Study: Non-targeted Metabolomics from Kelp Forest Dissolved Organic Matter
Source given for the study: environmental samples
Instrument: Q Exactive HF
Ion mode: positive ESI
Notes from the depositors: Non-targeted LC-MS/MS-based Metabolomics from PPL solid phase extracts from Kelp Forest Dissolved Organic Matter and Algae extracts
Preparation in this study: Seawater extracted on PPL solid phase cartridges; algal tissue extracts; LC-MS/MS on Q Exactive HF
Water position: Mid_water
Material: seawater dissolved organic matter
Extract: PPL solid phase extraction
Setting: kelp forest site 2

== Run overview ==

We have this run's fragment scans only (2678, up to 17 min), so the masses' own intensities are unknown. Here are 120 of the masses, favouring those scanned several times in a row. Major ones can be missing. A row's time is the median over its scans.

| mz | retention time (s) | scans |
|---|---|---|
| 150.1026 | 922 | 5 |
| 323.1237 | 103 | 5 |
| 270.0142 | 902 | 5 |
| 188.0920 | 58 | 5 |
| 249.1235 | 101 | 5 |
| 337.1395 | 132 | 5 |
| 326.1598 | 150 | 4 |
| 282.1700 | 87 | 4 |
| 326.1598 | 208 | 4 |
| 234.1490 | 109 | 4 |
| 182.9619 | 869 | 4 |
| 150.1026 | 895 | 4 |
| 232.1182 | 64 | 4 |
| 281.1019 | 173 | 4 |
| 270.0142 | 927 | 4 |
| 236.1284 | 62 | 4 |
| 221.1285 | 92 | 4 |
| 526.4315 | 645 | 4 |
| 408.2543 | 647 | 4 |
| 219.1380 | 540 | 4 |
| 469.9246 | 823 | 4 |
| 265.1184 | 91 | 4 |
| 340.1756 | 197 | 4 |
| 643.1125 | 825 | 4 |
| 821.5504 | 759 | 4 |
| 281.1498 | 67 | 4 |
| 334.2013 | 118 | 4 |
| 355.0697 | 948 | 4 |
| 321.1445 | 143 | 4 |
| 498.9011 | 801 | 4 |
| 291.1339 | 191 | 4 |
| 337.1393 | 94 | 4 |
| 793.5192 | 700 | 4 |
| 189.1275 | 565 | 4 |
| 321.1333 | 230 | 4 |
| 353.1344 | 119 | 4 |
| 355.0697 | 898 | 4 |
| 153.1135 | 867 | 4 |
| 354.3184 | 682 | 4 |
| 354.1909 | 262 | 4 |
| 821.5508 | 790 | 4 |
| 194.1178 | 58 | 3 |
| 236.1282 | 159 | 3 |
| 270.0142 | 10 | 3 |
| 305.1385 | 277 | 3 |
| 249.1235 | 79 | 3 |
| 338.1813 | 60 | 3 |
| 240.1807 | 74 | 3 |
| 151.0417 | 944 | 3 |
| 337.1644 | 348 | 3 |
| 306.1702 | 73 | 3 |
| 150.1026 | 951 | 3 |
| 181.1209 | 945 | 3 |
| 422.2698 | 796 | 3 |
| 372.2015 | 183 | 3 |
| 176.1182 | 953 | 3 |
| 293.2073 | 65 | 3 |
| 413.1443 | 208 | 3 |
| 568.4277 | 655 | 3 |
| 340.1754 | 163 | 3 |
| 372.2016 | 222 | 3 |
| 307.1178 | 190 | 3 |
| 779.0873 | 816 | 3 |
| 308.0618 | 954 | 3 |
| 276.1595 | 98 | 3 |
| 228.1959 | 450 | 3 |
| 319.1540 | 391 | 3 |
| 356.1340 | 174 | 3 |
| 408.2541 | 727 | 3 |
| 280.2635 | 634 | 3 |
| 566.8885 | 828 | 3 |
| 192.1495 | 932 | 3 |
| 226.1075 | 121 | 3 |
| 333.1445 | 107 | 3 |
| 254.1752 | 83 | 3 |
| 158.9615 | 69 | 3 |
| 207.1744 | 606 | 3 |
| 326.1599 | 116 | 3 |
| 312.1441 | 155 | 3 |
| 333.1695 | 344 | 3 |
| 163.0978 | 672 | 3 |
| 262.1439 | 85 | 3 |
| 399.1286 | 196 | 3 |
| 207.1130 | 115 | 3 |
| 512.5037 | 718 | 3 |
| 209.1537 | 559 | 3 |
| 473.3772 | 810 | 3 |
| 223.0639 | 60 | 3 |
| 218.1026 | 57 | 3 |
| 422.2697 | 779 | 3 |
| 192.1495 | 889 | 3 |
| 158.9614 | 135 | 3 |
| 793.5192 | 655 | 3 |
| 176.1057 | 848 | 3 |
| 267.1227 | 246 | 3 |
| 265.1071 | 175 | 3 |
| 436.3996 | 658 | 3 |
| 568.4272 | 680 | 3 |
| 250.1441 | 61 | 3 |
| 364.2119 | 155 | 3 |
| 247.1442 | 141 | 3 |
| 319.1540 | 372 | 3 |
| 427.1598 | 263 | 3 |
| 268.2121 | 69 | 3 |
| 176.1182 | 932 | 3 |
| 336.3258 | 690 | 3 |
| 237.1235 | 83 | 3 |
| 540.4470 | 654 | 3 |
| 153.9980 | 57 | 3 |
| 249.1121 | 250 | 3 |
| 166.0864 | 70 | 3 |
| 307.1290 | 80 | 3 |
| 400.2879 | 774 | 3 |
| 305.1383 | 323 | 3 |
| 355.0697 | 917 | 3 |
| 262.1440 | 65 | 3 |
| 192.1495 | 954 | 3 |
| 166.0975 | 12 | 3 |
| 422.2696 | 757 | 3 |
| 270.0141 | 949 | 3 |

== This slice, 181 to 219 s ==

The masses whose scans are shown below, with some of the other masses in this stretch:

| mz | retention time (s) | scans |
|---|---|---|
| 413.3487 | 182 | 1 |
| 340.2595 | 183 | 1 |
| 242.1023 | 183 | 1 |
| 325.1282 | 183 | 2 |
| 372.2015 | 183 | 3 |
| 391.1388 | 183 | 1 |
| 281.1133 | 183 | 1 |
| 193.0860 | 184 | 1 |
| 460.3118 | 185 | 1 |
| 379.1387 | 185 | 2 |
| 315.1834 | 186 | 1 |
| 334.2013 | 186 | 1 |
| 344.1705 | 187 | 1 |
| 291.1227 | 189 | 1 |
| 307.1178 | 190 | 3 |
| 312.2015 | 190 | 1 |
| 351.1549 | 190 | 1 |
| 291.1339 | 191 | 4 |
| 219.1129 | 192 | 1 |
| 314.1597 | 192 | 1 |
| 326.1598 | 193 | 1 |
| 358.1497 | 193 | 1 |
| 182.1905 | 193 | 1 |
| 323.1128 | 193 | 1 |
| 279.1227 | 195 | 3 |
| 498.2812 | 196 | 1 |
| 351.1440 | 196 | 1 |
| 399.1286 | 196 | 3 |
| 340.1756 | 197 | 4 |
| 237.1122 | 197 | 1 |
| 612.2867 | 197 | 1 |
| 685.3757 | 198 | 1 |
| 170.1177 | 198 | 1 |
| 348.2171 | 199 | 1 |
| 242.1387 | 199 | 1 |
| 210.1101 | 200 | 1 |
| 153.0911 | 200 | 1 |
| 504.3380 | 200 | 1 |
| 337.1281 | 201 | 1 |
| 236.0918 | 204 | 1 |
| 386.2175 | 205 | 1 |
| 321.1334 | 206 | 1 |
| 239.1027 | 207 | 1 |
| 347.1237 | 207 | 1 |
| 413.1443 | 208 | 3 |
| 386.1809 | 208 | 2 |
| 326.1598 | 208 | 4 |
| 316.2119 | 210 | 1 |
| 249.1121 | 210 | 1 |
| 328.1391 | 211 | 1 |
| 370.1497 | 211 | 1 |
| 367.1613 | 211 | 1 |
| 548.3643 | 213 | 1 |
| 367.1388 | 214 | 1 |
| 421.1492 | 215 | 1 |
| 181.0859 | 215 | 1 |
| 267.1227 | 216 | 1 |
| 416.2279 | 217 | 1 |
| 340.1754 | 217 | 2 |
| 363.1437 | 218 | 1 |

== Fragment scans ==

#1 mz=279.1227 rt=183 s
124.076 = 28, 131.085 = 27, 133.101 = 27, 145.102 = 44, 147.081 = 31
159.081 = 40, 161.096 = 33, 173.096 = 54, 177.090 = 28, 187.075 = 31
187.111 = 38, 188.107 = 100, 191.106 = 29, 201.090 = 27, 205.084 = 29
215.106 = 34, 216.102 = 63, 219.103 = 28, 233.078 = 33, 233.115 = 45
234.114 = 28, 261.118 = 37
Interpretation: Likely formula C15H18O5 ([M+H]+, ion C15H19O5+). This scan alone may not settle the call.
Annotated peaks: 187.111 = C13H15O+ (C2H4O4 lost); 177.090 = C11H13O2+; 173.096 = C12H13O+; 161.096 = C11H13O+; 159.081 = C11H11O+; 147.081 = C10H11O+; 145.102 = C11H13+; 133.101 = C10H13+; 131.085 = C10H11+

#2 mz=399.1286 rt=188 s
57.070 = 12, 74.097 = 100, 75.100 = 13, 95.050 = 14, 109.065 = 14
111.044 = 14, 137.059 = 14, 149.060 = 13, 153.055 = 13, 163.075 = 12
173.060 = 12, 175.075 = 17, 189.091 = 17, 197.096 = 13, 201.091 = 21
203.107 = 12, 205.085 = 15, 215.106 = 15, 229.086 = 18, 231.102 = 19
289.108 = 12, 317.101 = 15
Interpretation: Likely formula C18H22O10 ([M+H]+, ion C18H23O10+).
Annotated peaks: 289.108 = C16H17O5+; 231.102 = C14H15O3+; 229.086 = C14H13O3+; 203.107 = C13H15O2+; 201.091 = C13H13O2+; 197.096 = C14H13O+; 189.091 = C12H13O2+; 173.060 = C11H9O2+; 163.075 = C10H11O2+; 153.055 = C8H9O3+; 149.060 = C9H9O2+; 137.059 = C8H9O2+; 111.044 = C6H7O2+; 109.065 = C7H9O+; 95.050 = C6H7O+; 57.070 = C4H9+

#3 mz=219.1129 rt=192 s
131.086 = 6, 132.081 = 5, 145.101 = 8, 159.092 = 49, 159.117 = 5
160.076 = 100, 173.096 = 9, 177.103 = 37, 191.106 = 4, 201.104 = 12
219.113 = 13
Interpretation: Tentatively N-Acetylserotonin, CC(=O)NCCc1c[nH]c2ccc(O)cc12 or a related isomer (C12H14N2O2, [M+H]+). Class: Indoles and derivatives.
Annotated peaks: 219.113 = C12H15N2O2+ (precursor); 177.103 = C10H13N2O+ (C2H2O lost); 160.076 = C10H10NO+ (C2H5NO lost); 159.092 = C10H11N2+ (C2H4O2 lost); 145.101 = C11H13+ (CH2N2O2 lost); 132.081 = C9H10N+ (C3H5NO2 lost); 131.086 = C10H11+ (C2H4N2O2 lost)
Chance of each structure for C12H14N2O2 [M+H]+: N-Acetylserotonin, CC(=O)NCCc1c[nH]c2ccc(O)cc12 10%; N-[2-(2-oxo-1,3-dihydroindol-3-yl)ethyl]acetamide, CC(=O)NCCC1C(=O)Nc2ccccc21 9%; 1-acetyl-1,2,3,3a,8,8ahexahydropyrrolo[2,3-b]indol-3a-ol, CC(=O)N1CCC2(O)c3ccccc3NC12 4%; not listed 77%

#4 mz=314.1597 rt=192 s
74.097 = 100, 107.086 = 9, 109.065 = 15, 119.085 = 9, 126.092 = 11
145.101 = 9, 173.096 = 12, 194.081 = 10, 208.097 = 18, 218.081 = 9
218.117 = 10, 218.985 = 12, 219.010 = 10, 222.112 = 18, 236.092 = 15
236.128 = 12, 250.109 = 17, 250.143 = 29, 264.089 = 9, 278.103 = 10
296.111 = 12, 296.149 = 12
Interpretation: Composition C15H24NO6+; not identified further.
Annotated peaks: 250.143 = C14H20NO3+ (CH2O2 + H2O lost); 250.109 = C13H16NO4+; 236.128 = C13H18NO3+ (C2H6O3 lost); 236.092 = C12H14NO4+; 222.112 = C12H16NO3+ (C3H8O3 lost); 218.117 = C13H16NO2+; 218.081 = C12H12NO3+; 208.097 = C11H14NO3+; 194.081 = C10H12NO3+; 173.096 = C12H13O+; 145.101 = C11H13+; 119.085 = C9H11+; 109.065 = C7H9O+; 107.086 = C8H11+

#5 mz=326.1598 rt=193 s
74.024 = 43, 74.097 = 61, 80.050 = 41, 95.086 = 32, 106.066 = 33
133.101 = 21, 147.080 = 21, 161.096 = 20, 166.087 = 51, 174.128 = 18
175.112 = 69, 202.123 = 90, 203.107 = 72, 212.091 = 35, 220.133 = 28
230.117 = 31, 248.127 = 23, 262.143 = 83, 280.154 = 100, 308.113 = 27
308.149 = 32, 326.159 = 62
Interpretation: Likely formula C16H23NO6 ([M+H]+, ion C16H24NO6+). Class: Carboxylic acids and derivatives.
Annotated peaks: 326.159 = C16H24NO6+ (precursor); 308.149 = C16H22NO5+ (H2O lost); 280.154 = C15H22NO4+ (CH2O2 lost); 262.143 = C15H20NO3+ (CH2O2 + H2O lost); 230.117 = C14H16NO2+; 220.133 = C13H18NO2+; 212.091 = C10H14NO4+; 203.107 = C13H15O2+; 202.123 = C13H16NO+; 175.112 = C12H15O+; 174.128 = C12H16N+; 166.087 = C9H12NO2+; 161.096 = C11H13O+; 147.080 = C10H11O+; 133.101 = C10H13+; 106.066 = C7H8N+; 95.086 = C7H11+; 80.050 = C5H6N+; 74.097 = C4H12N+; 74.024 = C2H4NO2+

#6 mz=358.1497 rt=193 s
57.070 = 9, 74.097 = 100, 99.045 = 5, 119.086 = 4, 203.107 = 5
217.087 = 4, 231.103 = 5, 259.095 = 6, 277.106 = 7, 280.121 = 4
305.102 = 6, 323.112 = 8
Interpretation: Tentative composition C16H24NO8+.
Annotated peaks: 305.102 = C16H17O6+ (2 H2O + NH3 lost); 231.103 = C14H15O3+; 217.087 = C13H13O3+; 203.107 = C13H15O2+; 119.086 = C9H11+; 99.045 = C5H7O2+; 57.070 = C4H9+

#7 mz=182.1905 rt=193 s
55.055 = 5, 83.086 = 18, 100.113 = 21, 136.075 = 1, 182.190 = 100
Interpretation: Composition C12H24N+; not identified further.
Annotated peaks: 182.190 = C12H24N+ (precursor); 100.113 = C6H14N+ (C6H10 lost); 83.086 = C6H11+ (C6H13N lost); 55.055 = C4H7+

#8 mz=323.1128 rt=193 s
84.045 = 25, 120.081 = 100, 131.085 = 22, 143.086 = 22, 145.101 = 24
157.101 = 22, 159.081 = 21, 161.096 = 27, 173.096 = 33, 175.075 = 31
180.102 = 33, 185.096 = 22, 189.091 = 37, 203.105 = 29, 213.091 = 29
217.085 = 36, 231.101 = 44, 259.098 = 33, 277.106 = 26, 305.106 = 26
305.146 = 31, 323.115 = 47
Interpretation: Losses from the precursor: CH2O2 + H2O to 259.098. Fragments with one fitting formula: 145.101 C11H13+, 143.086 C11H11+, 120.081 C8H10N+, 84.045 C4H6NO+. Possible markers: 120.081 (phenylalanine immonium), 84.045 (glutamate or glutamine fragment).

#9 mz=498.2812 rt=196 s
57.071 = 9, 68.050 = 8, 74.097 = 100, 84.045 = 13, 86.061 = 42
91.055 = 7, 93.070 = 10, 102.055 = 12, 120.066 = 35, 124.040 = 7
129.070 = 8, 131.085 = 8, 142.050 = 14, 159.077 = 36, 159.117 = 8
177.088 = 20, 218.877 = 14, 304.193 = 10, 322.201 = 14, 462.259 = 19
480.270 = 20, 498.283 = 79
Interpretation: Composition C24H40N3O8+; not identified further.
Annotated peaks: 498.283 = C24H40N3O8+ (precursor); 480.270 = C24H38N3O7+ (H2O lost); 177.088 = C6H13N2O4+; 159.117 = C12H15+; 159.077 = C6H11N2O3+; 142.050 = C6H8NO3+; 131.085 = C10H11+; 129.070 = C10H9+; 124.040 = C6H6NO2+; 120.066 = C4H10NO3+; 102.055 = C4H8NO2+; 93.070 = C7H9+; 91.055 = C7H7+; 86.061 = C4H8NO+; 84.045 = C4H6NO+; 74.097 = C4H12N+; 68.050 = C4H6N+; 57.071 = C4H9+

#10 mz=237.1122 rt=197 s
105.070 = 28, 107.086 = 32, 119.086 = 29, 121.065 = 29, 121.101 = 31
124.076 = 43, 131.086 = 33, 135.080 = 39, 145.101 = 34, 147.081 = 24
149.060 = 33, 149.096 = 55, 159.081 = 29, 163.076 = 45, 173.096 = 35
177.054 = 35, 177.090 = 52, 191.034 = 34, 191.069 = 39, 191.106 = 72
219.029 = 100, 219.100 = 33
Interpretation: Composition C13H17O4+; not identified further. May be an in-source fragment.
Annotated peaks: 191.106 = C12H15O2+ (CH2O2 lost); 173.096 = C12H13O+ (CH2O2 + H2O lost); 163.076 = C10H11O2+ (C3H6O2 lost); 159.081 = C11H11O+ (C2H6O3 lost); 149.096 = C10H13O+ (C3H4O3 lost); 149.060 = C9H9O2+ (C4H8O2 lost); 147.081 = C10H11O+ (C3H6O3 lost); 145.101 = C11H13+ (C2H4O4 lost); 135.080 = C9H11O+; 131.086 = C10H11+; 121.101 = C9H13+; 121.065 = C8H9O+; 119.086 = C9H11+; 107.086 = C8H11+; 105.070 = C8H9+

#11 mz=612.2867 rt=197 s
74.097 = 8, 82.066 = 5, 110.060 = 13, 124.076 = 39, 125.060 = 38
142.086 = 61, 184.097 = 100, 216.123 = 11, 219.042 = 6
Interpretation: Tentative composition C26H46NO15+. This scan alone may not settle the call.
Annotated peaks: 216.123 = C10H18NO4+; 184.097 = C9H14NO3+; 142.086 = C7H12NO2+; 125.060 = C7H9O2+; 124.076 = C7H10NO+; 110.060 = C6H8NO+; 82.066 = C5H8N+; 74.097 = C4H12N+

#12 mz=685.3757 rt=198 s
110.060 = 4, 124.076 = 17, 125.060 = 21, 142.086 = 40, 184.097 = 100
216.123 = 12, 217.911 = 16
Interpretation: Fragments with one fitting formula: 142.086 C7H12NO2+, 125.060 C7H9O2+, 124.076 C7H10NO+. Candidate ion formulas, none certain: C30H57N2O15+, score 0.25.

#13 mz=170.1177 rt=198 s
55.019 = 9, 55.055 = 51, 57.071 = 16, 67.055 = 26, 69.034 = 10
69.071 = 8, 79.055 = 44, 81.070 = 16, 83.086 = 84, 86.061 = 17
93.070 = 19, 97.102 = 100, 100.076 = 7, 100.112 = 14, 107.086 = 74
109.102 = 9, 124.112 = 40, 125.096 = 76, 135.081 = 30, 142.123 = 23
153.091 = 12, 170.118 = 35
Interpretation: Level 3: related to the [M+H-H2O]+ ion of Azelaic acid, O=C(O)CCCCCCCC(=O)O, with +HN -O (-0.9840 Da). That gives C9H16NO2+. The link is tentative.
Annotated peaks: 170.118 = C9H16NO2+ (precursor); 135.081 = C9H11O+ (H2O + NH3 lost); 125.096 = C8H13O+ (CH3NO lost); 124.112 = C8H14N+ (CH2O2 lost); 107.086 = C8H11+ (CH5NO2 lost); 100.112 = C6H14N+ (C3H2O2 lost); 97.102 = C7H13+ (C2H3NO2 lost); 93.070 = C7H9+ (C2H7NO2 lost); 86.061 = C4H8NO+ (C5H8O lost); 83.086 = C6H11+ (C3H5NO2 lost); 81.070 = C6H9+ (C3H7NO2 lost); 79.055 = C6H7+ (C3H9NO2 lost); 69.071 = C5H9+; 69.034 = C4H5O+; 67.055 = C5H7+; 55.055 = C4H7+; 55.019 = C3H3O+

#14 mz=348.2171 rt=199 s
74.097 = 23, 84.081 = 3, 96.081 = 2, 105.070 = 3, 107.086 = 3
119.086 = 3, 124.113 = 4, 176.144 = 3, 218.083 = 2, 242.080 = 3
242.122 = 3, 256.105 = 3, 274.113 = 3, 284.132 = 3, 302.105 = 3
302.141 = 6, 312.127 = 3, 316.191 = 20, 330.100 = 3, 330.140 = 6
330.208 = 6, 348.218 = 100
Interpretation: Likely formula C20H29NO4 ([M+H]+, ion C20H30NO4+).
Annotated peaks: 348.218 = C20H30NO4+ (precursor); 330.208 = C20H28NO3+ (H2O lost); 316.191 = C19H26NO3+ (CH4O lost); 176.144 = C12H18N+; 124.113 = C8H14N+; 119.086 = C9H11+; 107.086 = C8H11+; 105.070 = C8H9+; 96.081 = C6H10N+; 84.081 = C5H10N+; 74.097 = C4H12N+

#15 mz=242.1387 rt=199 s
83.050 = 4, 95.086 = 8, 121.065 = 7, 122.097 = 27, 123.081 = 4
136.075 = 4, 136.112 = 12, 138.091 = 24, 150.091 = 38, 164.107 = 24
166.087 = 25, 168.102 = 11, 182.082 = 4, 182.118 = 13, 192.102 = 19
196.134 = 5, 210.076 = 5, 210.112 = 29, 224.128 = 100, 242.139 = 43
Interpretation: Likely formula C12H19NO4 ([M+H]+, ion C12H20NO4+).
Annotated peaks: 242.139 = C12H20NO4+ (precursor); 224.128 = C12H18NO3+ (H2O lost); 210.112 = C11H16NO3+ (CH4O lost); 196.134 = C11H18NO2+ (CH2O2 lost); 192.102 = C11H14NO2+; 182.118 = C10H16NO2+ (C2H4O2 lost); 182.082 = C9H12NO3+ (C3H8O lost); 168.102 = C9H14NO2+ (C3H6O2 lost); 166.087 = C9H12NO2+ (C3H8O2 lost); 164.107 = C10H14NO+ (C2H6O3 lost); 150.091 = C9H12NO+ (C3H8O3 lost); 138.091 = C8H12NO+; 136.112 = C9H14N+; 136.075 = C8H10NO+; 123.081 = C8H11O+; 122.097 = C8H12N+; 121.065 = C8H9O+; 95.086 = C7H11+; 83.050 = C5H7O+

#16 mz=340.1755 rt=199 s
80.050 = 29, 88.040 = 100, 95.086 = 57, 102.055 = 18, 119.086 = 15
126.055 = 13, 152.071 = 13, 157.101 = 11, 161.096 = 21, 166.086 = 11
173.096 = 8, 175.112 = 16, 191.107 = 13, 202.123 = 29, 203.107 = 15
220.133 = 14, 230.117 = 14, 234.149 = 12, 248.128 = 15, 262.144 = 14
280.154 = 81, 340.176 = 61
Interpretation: Likely formula C17H25NO6 ([M+H]+, ion C17H26NO6+). Class: Carboxylic acids and derivatives.
Annotated peaks: 340.176 = C17H26NO6+ (precursor); 280.154 = C15H22NO4+ (C2H4O2 lost); 262.144 = C15H20NO3+ (C2H6O3 lost); 248.128 = C14H18NO3+ (C3H8O3 lost); 234.149 = C14H20NO2+; 230.117 = C14H16NO2+; 220.133 = C13H18NO2+; 203.107 = C13H15O2+; 202.123 = C13H16NO+; 191.107 = C12H15O2+; 175.112 = C12H15O+; 173.096 = C12H13O+; 166.086 = C9H12NO2+; 161.096 = C11H13O+; 157.101 = C12H13+; 152.071 = C8H10NO2+; 126.055 = C6H8NO2+; 119.086 = C9H11+; 102.055 = C4H8NO2+; 95.086 = C7H11+; 88.040 = C3H6NO2+; 80.050 = C5H6N+

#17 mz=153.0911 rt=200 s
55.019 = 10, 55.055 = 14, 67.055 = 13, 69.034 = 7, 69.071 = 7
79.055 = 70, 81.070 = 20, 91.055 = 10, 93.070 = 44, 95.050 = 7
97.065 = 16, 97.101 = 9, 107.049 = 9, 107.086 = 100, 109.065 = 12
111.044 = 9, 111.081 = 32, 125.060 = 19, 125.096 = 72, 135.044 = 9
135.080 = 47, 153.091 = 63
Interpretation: Likely formula C9H12O2 ([M+H]+, ion C9H13O2+).
Annotated peaks: 153.091 = C9H13O2+ (precursor); 135.080 = C9H11O+ (H2O lost); 125.096 = C8H13O+ (CO lost); 125.060 = C7H9O2+ (C2H4 lost); 111.081 = C7H11O+ (C2H2O lost); 111.044 = C6H7O2+ (C3H6 lost); 109.065 = C7H9O+ (C2H4O lost); 107.086 = C8H11+ (CH2O2 lost); 107.049 = C7H7O+ (C2H6O lost); 97.101 = C7H13+ (C2O2 lost); 97.065 = C6H9O+ (C3H4O lost); 95.050 = C6H7O+ (C3H6O lost); 93.070 = C7H9+ (C2H4O2 lost); 91.055 = C7H7+ (C2H6O2 lost); 81.070 = C6H9+ (C3H4O2 lost); 79.055 = C6H7+ (C3H6O2 lost); 69.071 = C5H9+ (C4H4O2 lost); 69.034 = C4H5O+ (C5H8O lost); 67.055 = C5H7+ (C4H6O2 lost); 55.055 = C4H7+ (C5H6O2 lost); 55.019 = C3H3O+ (C6H10O lost)

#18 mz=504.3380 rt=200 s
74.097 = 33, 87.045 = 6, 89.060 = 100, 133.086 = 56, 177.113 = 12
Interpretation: Composition C22H50NO11+; not identified further. Class: Organooxygen compounds.
Annotated peaks: 177.113 = C8H17O4+; 133.086 = C6H13O3+; 89.060 = C4H9O2+; 87.045 = C4H7O2+

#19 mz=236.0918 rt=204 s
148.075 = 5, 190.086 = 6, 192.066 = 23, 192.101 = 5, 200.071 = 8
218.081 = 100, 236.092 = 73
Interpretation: Composition C12H14NO4+; not identified further.
Annotated peaks: 236.092 = C12H14NO4+ (precursor); 218.081 = C12H12NO3+ (H2O lost); 200.071 = C12H10NO2+ (2 H2O lost); 192.066 = C10H10NO3+ (C2H4O lost); 190.086 = C11H12NO2+ (CH2O2 lost)

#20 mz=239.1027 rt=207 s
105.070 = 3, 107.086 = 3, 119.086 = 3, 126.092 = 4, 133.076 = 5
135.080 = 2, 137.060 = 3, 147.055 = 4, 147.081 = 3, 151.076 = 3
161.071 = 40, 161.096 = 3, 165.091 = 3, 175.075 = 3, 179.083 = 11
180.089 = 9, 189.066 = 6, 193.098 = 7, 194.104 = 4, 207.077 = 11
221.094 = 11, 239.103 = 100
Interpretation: Likely formula C11H14N2O4 ([M+H]+, ion C11H15N2O4+).
Annotated peaks: 239.103 = C11H15N2O4+ (precursor); 207.077 = C10H11N2O3+ (CH4O lost); 193.098 = C10H13N2O2+ (CH2O2 lost); 189.066 = C10H9N2O2+; 180.089 = C9H12N2O2+•; 165.091 = C10H13O2+ (CH2N2O2 lost); 161.071 = C9H9N2O+ (C2H6O3 lost); 151.076 = C9H11O2+ (C2H4N2O2 lost); 147.081 = C10H11O+ (CH4N2O3 lost); 147.055 = C8H7N2O+ (C3H8O3 lost); 137.060 = C8H9O2+; 135.080 = C9H11O+; 133.076 = C8H9N2+; 126.092 = C7H12NO+; 119.086 = C9H11+; 107.086 = C8H11+; 105.070 = C8H9+
Chance of each structure for C11H14N2O4 [M+H]+: 3-[5-(3-methoxy-3-oxopropyl)pyrazin-2-yl]propanoic acid, COC(=O)CCc1cnc(CCC(=O)O)cn1 17%; not listed 83%

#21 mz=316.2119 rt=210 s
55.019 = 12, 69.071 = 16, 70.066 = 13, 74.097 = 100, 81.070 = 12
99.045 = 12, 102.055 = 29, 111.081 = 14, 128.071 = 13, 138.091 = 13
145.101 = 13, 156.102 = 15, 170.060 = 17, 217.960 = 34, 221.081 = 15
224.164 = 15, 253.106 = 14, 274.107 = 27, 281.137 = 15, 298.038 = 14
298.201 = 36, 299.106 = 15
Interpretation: Composition C16H30NO5+; not identified further.
Annotated peaks: 156.102 = C8H14NO2+; 145.101 = C11H13+; 138.091 = C8H12NO+; 128.071 = C6H10NO2+; 111.081 = C7H11O+; 102.055 = C4H8NO2+; 99.045 = C5H7O2+; 81.070 = C6H9+; 74.097 = C4H12N+; 70.066 = C4H8N+; 69.071 = C5H9+; 55.019 = C3H3O+
Chance of each structure for C16H26O5 [M+NH4]+: Artemether, COC1OC2OC3(C)CCC4C(C)CCC(C1C)C24OO3 15%; not listed 85%

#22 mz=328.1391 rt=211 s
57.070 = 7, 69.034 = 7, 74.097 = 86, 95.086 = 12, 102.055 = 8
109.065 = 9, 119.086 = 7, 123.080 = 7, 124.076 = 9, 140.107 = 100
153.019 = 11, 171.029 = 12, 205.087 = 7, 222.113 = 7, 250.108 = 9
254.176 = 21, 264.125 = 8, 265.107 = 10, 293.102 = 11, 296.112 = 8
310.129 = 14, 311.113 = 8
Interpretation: Composition C15H22NO7+; not identified further.
Annotated peaks: 311.113 = C15H19O7+ (NH3 lost); 310.129 = C15H20NO6+ (H2O lost); 265.107 = C14H17O5+ (CH5NO2 lost); 250.108 = C13H16NO4+ (C2H6O3 lost); 222.113 = C12H16NO3+; 205.087 = C12H13O3+; 171.029 = C7H7O5+; 153.019 = C7H5O4+; 140.107 = C8H14NO+; 124.076 = C7H10NO+; 123.080 = C8H11O+; 119.086 = C9H11+; 109.065 = C7H9O+; 102.055 = C4H8NO2+; 95.086 = C7H11+; 74.097 = C4H12N+; 69.034 = C4H5O+; 57.070 = C4H9+

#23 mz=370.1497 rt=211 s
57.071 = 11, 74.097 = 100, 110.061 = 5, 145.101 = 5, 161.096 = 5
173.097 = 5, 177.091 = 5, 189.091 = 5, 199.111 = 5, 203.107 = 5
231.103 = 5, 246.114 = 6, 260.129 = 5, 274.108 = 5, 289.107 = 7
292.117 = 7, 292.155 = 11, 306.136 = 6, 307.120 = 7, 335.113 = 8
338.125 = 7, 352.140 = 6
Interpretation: Composition C17H24NO8+; not identified further.
Annotated peaks: 352.140 = C17H22NO7+ (H2O lost); 335.113 = C17H19O7+ (H2O + NH3 lost); 292.155 = C16H22NO4+ (CH2O4 lost); 274.108 = C15H16NO4+; 260.129 = C15H18NO3+; 246.114 = C14H16NO3+; 231.103 = C14H15O3+; 203.107 = C13H15O2+; 199.111 = C14H15O+; 189.091 = C12H13O2+; 177.091 = C11H13O2+; 173.097 = C12H13O+; 161.096 = C11H13O+; 145.101 = C11H13+; 110.061 = C6H8NO+; 74.097 = C4H12N+; 57.071 = C4H9+

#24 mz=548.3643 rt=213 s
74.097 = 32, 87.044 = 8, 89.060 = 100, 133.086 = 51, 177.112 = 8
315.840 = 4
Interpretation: Composition C24H54NO12+; not identified further. Class: Organooxygen compounds.
Annotated peaks: 177.112 = C8H17O4+; 133.086 = C6H13O3+; 89.060 = C4H9O2+; 87.044 = C4H7O2+

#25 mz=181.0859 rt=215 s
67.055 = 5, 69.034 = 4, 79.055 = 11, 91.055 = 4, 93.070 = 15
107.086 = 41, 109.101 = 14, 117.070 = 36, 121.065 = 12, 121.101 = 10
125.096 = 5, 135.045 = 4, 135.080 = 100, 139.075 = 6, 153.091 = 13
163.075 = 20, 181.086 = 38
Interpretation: Composition C10H13O3+; not identified further.
Annotated peaks: 181.086 = C10H13O3+ (precursor); 163.075 = C10H11O2+ (H2O lost); 153.091 = C9H13O2+ (CO lost); 139.075 = C8H11O2+ (C2H2O lost); 135.080 = C9H11O+ (CH2O2 lost); 135.045 = C8H7O2+ (C2H6O lost); 125.096 = C8H13O+ (C2O2 lost); 121.065 = C8H9O+ (C2H4O2 lost); 117.070 = C9H9+ (CH2O2 + H2O lost); 109.101 = C8H13+ (C2O3 lost); 107.086 = C8H11+ (C2H2O3 lost); 93.070 = C7H9+ (C3H4O3 lost); 91.055 = C7H7+ (C3H6O3 lost); 79.055 = C6H7+; 69.034 = C4H5O+; 67.055 = C5H7+

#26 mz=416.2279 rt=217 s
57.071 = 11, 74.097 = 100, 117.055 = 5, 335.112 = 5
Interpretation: Tentative composition C20H34NO8+. This spectrum alone may not be enough to confirm it.
Annotated peaks: 117.055 = C5H9O3+; 57.071 = C4H9+

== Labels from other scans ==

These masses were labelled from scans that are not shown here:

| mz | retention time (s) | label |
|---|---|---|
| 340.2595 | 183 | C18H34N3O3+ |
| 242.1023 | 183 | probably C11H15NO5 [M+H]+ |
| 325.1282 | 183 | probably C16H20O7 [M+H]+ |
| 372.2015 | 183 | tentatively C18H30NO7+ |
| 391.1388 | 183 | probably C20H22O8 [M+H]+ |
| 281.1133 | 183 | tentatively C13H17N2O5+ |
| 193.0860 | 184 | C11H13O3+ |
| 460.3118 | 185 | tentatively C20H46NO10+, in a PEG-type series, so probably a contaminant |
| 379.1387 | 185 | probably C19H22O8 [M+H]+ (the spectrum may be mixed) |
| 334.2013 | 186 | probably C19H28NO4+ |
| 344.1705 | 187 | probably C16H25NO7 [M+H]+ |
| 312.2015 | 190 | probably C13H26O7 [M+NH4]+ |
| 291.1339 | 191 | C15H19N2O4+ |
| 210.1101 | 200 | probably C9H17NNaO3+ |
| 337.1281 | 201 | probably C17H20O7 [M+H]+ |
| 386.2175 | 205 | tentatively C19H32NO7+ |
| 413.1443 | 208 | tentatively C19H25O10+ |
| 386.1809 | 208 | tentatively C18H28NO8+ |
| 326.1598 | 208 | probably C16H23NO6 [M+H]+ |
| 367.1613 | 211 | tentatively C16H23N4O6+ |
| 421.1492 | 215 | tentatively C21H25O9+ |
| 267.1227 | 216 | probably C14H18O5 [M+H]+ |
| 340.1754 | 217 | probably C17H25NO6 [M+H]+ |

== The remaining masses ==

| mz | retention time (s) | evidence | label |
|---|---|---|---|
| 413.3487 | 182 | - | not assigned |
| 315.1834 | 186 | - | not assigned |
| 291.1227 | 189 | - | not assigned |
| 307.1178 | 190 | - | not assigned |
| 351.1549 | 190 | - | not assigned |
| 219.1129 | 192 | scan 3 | tentatively N-Acetylserotonin or an isomer, C12H14N2O2 [M+H]+ |
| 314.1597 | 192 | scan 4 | C15H24NO6+ |
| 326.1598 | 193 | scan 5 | probably C16H23NO6 [M+H]+ |
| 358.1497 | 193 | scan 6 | tentatively C16H24NO8+ |
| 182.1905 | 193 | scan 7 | C12H24N+ |
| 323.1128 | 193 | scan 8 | not assigned |
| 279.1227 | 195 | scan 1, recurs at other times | probably C15H18O5 [M+H]+ (perhaps background, or a peak's tail) |
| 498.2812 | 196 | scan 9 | C24H40N3O8+ |
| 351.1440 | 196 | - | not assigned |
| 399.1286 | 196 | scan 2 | probably C18H22O10 [M+H]+ |
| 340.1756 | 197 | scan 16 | probably C17H25NO6 [M+H]+ |
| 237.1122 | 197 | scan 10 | C13H17O4+ |
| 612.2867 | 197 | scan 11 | tentatively C26H46NO15+ |
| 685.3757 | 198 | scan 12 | not assigned |
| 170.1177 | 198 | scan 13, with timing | probably [M+NH4]+ of the molecule that gives 153.0911 (C9H12O2) |
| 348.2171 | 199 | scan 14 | probably C20H29NO4 [M+H]+ |
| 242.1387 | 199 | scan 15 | probably C12H19NO4 [M+H]+ |
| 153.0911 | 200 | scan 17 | probably C9H12O2 [M+H]+ |
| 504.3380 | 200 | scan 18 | C22H50NO11+, in a PEG-type series, so probably a contaminant |
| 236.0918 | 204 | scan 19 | C12H14NO4+ |
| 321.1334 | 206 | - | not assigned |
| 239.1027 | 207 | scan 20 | probably C11H14N2O4 [M+H]+ |
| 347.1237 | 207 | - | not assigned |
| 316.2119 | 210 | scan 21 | C16H30NO5+ |
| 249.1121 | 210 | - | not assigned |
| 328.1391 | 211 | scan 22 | C15H22NO7+ |
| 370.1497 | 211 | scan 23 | C17H24NO8+ |
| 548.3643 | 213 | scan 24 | C24H54NO12+, in a PEG-type series, so probably a contaminant |
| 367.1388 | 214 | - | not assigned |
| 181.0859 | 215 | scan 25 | C10H13O3+ |
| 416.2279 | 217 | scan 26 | tentatively C20H34NO8+ |
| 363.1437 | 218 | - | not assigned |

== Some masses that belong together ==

- At 200 s, 2 masses probably come from one molecule, C9H12O2: 153.0911 [M+H]+ and 170.1177 [M+NH4]+.